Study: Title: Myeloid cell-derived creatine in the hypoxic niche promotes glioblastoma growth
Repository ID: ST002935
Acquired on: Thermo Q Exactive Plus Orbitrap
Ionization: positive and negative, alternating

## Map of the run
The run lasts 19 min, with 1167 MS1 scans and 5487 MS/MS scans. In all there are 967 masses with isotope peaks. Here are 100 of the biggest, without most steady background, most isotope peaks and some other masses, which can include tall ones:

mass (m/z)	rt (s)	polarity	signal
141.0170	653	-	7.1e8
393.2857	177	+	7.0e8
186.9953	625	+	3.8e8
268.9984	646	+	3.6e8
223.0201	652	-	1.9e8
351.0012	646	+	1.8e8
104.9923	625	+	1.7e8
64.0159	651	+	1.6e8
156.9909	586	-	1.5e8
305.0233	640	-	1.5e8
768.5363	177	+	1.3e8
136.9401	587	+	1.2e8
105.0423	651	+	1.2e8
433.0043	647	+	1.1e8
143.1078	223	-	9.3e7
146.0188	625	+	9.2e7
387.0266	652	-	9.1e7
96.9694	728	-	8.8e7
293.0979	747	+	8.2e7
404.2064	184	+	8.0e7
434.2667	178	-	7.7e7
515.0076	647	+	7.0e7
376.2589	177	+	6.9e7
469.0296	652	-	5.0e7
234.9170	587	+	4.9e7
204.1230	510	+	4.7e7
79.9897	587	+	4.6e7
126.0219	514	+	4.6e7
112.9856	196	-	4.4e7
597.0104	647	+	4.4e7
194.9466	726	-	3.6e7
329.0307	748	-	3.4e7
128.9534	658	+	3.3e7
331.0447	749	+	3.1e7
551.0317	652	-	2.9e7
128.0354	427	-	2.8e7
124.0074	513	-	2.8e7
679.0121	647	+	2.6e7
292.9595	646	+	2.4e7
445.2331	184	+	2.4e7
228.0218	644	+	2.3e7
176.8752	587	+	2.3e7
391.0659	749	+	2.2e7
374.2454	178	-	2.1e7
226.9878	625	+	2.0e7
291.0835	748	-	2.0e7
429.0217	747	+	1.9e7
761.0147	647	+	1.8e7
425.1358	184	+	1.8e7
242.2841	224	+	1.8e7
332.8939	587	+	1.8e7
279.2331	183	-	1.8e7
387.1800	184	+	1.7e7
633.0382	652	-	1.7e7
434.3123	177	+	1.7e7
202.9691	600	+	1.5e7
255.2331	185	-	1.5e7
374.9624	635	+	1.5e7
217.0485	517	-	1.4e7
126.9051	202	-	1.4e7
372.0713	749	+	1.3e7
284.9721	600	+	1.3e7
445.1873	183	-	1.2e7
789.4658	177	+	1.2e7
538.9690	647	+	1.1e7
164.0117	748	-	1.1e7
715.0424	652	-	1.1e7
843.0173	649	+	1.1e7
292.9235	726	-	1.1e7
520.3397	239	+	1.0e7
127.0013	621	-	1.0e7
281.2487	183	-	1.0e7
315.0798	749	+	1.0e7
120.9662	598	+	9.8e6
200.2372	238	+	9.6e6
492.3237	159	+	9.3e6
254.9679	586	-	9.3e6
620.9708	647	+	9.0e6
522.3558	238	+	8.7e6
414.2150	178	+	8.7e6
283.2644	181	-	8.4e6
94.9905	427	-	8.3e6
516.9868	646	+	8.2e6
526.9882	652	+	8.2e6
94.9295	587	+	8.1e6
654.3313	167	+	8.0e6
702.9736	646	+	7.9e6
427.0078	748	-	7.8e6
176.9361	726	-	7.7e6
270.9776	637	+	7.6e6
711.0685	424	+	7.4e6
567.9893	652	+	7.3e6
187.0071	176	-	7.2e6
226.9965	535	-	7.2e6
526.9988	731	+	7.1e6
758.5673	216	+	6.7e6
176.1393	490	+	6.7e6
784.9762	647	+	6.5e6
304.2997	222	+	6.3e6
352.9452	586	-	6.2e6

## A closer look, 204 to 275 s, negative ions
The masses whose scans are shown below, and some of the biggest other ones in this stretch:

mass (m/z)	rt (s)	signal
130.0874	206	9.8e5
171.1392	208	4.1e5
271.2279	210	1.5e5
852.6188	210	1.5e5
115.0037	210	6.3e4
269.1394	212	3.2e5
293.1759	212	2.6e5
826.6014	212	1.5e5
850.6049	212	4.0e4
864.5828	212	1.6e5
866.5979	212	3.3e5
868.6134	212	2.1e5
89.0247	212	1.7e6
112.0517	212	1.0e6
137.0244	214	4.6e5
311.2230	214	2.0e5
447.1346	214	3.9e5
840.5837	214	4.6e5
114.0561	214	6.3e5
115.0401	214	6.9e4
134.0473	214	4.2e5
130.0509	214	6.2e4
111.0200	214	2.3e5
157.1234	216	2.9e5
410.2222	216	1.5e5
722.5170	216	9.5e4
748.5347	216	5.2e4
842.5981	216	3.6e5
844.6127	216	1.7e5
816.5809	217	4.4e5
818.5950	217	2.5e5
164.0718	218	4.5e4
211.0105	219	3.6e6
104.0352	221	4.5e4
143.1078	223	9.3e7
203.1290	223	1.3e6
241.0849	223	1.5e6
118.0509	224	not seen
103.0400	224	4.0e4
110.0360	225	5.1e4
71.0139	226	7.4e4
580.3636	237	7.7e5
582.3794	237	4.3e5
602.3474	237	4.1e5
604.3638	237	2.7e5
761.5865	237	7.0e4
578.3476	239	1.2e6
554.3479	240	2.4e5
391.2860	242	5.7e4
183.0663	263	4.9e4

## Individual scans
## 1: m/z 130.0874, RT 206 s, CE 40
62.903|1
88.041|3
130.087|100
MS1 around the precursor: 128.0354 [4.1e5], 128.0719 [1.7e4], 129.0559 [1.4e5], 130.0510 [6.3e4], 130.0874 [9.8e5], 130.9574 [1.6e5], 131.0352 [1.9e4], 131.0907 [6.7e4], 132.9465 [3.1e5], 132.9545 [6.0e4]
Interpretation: The ion is C6H12NO2-. A better scan would help confirm this. (p = 0.95).
Peaks: 88.041 C3H6NO2- | 130.087 C6H12NO2- (precursor)

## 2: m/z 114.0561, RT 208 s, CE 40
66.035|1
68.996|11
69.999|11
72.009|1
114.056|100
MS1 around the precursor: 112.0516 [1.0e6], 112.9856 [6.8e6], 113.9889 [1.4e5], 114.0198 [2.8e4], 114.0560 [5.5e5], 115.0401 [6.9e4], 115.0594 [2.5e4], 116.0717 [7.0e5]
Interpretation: The ion is C5H8NO2-.

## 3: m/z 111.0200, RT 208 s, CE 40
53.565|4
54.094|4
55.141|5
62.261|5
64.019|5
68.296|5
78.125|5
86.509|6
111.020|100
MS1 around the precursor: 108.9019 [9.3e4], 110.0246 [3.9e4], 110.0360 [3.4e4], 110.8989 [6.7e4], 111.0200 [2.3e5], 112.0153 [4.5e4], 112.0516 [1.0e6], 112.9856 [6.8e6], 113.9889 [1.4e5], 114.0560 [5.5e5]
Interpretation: The ion is C4H3N2O2-. A better scan would help confirm this.

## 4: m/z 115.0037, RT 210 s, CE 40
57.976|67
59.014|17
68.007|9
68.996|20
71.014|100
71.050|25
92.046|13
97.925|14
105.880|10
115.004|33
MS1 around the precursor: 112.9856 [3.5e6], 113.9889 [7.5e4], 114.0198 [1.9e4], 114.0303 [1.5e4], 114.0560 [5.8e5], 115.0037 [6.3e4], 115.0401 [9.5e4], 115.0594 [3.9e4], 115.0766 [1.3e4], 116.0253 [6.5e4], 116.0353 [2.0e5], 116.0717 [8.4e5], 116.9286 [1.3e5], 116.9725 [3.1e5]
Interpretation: The ion is C4H3O4-. The spectrum may be mixed.

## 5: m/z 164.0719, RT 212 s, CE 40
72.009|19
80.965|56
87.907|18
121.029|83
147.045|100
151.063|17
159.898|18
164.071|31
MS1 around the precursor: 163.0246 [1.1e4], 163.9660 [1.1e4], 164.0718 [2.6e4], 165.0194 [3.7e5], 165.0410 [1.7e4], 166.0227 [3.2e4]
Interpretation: [M-H]- of C9H11NO2; probably Phenylalanine, NC(Cc1ccccc1)C(=O)O or a near isomer. (p = 0.85).
Structure candidates for C9H11NO2 [M-H]-, most likely first: Phenylalanine, NC(Cc1ccccc1)C(=O)O 46% | something else 54%
Peaks: 72.009 C2H2NO2- | 121.029 C7H5O2- | 147.045 C9H7O2- | 151.063 C8H9NO2-• | 164.071 C9H10NO2- (precursor)

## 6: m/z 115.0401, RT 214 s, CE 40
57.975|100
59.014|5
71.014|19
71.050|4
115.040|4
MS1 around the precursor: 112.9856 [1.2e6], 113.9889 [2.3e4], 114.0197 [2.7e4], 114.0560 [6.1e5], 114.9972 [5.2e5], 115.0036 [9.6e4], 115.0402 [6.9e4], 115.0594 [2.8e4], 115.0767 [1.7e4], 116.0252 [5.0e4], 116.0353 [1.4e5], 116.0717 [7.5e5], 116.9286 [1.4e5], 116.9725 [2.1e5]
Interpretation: C5H7O3-; most likely C5H8O3 as [M-H]-. No structure assigned. Much of the strong signal is not assigned to this ion. The spectrum may be mixed.

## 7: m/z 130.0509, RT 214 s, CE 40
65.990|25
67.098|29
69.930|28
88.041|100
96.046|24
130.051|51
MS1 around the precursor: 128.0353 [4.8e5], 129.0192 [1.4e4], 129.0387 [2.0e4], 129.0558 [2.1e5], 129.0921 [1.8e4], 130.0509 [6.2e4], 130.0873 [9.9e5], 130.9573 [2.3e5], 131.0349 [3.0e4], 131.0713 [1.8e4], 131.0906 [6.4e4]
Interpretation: The ion is C5H8NO3-. The spectrum may be mixed.

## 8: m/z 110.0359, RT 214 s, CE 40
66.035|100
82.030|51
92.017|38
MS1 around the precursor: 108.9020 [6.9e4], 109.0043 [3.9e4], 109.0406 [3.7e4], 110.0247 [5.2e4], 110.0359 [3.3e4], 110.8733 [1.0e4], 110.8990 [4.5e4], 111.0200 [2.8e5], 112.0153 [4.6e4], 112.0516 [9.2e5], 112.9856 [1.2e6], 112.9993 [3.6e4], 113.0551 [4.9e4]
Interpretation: C4H4N3O-; most likely C4H5N3O as [M-H]-. No structure assigned. The spectrum may be mixed.

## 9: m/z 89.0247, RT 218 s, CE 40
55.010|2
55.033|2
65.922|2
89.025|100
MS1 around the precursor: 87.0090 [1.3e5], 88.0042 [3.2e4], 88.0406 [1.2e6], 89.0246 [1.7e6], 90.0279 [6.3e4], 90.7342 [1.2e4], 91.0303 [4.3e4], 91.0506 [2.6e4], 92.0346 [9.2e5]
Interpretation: Tentative composition C3H5O3-. A better scan would help confirm this.

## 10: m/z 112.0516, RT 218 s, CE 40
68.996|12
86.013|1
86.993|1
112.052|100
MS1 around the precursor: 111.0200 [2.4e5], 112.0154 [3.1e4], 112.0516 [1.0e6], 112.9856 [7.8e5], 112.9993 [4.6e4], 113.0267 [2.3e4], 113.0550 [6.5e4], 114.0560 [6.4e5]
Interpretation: Tentative composition C4H6N3O-.

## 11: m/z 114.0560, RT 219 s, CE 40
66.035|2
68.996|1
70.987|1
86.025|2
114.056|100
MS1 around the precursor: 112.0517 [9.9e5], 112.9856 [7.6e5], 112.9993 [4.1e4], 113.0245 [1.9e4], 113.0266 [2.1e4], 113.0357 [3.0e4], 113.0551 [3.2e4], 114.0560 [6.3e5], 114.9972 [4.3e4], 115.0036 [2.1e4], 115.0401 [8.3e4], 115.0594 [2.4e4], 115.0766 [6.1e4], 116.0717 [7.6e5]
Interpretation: C5H8NO2-; most likely C5H9NO2 as [M-H]-. No structure assigned. (p = 0.89).
Peaks: 66.035 C4H4N- | 86.025 C3H4NO2- | 114.056 C5H8NO2- (precursor)

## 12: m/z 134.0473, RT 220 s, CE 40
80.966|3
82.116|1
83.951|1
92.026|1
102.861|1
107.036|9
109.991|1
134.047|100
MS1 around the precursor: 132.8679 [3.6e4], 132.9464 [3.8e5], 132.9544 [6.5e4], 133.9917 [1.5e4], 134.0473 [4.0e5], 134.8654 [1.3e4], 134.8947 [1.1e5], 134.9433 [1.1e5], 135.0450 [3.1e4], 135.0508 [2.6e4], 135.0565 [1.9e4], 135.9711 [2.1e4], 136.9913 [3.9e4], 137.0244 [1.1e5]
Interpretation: The ion is C5H4N5-. A better scan would help confirm this. (p = 0.98).
Peaks: 92.026 C4H2N3- | 107.036 C4H3N4- | 134.047 C5H4N5- (precursor)

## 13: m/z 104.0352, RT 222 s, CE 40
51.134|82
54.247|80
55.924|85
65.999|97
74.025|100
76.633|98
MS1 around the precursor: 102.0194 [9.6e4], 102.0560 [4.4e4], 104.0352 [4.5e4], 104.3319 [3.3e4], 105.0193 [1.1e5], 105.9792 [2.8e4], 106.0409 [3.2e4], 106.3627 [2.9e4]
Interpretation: C3H6NO3-; most likely C3H7NO3 as [M-H]-. No structure assigned. Much of the strong signal is not assigned to this ion.

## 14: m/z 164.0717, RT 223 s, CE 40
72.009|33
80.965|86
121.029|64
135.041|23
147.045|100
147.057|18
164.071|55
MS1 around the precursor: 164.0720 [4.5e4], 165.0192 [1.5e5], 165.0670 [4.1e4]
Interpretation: [M-H]- of C9H11NO2; probably Phenylalanine, NC(Cc1ccccc1)C(=O)O or a near isomer. (p = 0.85).
Structure candidates for C9H11NO2 [M-H]-, most likely first: Phenylalanine, NC(Cc1ccccc1)C(=O)O 45% | something else 55%
Peaks: 72.009 C2H2NO2- | 121.029 C7H5O2- | 147.045 C9H7O2- | 164.071 C9H10NO2- (precursor)

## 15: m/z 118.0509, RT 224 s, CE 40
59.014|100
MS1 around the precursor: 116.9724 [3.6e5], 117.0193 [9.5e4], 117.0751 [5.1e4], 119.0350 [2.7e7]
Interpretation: C4H8NO3-; most likely C4H9NO3 as [M-H]-. No structure assigned. (p = 0.95).
Structure candidates for C4H9NO3 [M-H]-, most likely first: threonine, CC(O)C(N)C(=O)O 44% | N-hydroxy-N-(2-hydroxyethyl)acetamide, CC(=O)N(O)CCO 9% | .gamma.-Amino-.beta.-hydroxybutyric acid, NCC(O)CC(=O)O 8% | N-ethoxy-N-hydroxyacetamide, CCON(O)C(C)=O 8% | N-hydroxy-N-(1-hydroxyethyl)acetamide, CC(=O)N(O)C(C)O 5% | something else 26%
Peaks: 59.014 C2H3O2-

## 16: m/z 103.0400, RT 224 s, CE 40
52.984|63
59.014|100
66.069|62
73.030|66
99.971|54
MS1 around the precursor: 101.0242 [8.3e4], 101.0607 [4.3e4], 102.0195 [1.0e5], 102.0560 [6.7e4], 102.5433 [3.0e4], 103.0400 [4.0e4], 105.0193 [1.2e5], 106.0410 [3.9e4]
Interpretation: The ion is C4H7O3-. Much of the strong signal is not assigned to this ion.

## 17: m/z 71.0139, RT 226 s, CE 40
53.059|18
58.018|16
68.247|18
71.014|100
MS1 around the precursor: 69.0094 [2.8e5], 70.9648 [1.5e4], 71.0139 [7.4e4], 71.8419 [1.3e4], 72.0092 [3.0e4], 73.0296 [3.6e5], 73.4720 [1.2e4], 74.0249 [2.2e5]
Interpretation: The ion is C3H3O2-. Possibly formed in the source.

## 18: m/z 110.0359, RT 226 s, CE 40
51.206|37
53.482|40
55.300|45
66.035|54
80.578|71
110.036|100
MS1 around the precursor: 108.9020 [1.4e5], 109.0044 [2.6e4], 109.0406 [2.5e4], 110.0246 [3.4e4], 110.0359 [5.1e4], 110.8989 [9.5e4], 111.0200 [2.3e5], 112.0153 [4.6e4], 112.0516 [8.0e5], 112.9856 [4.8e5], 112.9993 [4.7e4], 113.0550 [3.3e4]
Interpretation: The ion is C4H4N3O-. A better scan would help confirm this.

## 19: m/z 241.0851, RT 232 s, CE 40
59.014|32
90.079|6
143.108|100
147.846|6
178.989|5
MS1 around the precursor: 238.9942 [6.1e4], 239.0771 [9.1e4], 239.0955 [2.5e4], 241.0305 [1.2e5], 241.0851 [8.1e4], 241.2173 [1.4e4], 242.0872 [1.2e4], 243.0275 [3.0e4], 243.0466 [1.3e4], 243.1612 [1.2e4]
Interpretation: Precursor loses H3PO4 to 143.108. Small ions: 143.108 C8H15O2-, 59.014 C2H3O2-. Formula candidates: C8H18O6P-, score 0.12. The spectrum may be mixed.

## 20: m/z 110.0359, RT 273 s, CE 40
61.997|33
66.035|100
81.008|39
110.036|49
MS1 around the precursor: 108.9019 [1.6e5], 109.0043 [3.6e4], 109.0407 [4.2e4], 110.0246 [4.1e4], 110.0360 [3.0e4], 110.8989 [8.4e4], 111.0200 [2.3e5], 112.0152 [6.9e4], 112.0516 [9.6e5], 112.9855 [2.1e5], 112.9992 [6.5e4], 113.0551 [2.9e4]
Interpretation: C4H4N3O-; most likely C4H5N3O as [M-H]-. No structure assigned. The spectrum may be mixed.

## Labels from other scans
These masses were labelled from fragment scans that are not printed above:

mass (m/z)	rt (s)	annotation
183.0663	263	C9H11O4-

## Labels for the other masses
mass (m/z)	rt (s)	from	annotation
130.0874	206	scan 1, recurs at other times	probably C6H12NO2- (perhaps background, or a peak's tail)
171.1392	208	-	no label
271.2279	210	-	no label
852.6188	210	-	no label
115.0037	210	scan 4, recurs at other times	probably C4H3O4- (the spectrum may be mixed) (perhaps background, or a peak's tail)
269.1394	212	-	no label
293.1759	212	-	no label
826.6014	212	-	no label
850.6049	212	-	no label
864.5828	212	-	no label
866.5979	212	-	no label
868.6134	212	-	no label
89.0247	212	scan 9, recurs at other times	tentatively C3H5O3- (perhaps background, or a peak's tail)
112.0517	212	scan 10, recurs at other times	tentatively C4H6N3O- (perhaps background, or a peak's tail)
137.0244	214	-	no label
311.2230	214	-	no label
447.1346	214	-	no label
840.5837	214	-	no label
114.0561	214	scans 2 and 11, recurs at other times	probably C5H9NO2 [M-H]- (perhaps background, or a peak's tail)
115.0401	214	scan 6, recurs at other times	probably C5H8O3 [M-H]- (the spectrum may be mixed) (perhaps background, or a peak's tail)
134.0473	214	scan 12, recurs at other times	probably C5H4N5- (perhaps background, or a peak's tail)
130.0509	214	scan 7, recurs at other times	probably C5H8NO3- (the spectrum may be mixed) (perhaps background, or a peak's tail)
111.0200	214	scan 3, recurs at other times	probably C4H3N2O2- (perhaps background, or a peak's tail)
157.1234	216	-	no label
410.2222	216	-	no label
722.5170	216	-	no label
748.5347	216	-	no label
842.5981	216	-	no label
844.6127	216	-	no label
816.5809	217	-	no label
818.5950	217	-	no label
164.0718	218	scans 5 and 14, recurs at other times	likely Phenylalanine or an isomer, C9H11NO2 [M-H]- (perhaps background, or a peak's tail)
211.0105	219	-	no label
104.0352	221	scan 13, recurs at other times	probably C3H7NO3 [M-H]- (the spectrum may be mixed) (perhaps background, or a peak's tail)
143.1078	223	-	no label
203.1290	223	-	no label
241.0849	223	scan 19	no label
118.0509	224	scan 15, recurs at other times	probably C4H9NO3 [M-H]- (not in the survey scan, so doubtful) (perhaps background, or a peak's tail)
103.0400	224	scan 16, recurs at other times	probably C4H7O3- (the spectrum may be mixed) (perhaps background, or a peak's tail)
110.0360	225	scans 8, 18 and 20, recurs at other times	probably C4H5N3O [M-H]- (the spectrum may be mixed) (perhaps background, or a peak's tail)
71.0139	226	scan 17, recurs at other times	probably C3H3O2- (perhaps background, or a peak's tail)
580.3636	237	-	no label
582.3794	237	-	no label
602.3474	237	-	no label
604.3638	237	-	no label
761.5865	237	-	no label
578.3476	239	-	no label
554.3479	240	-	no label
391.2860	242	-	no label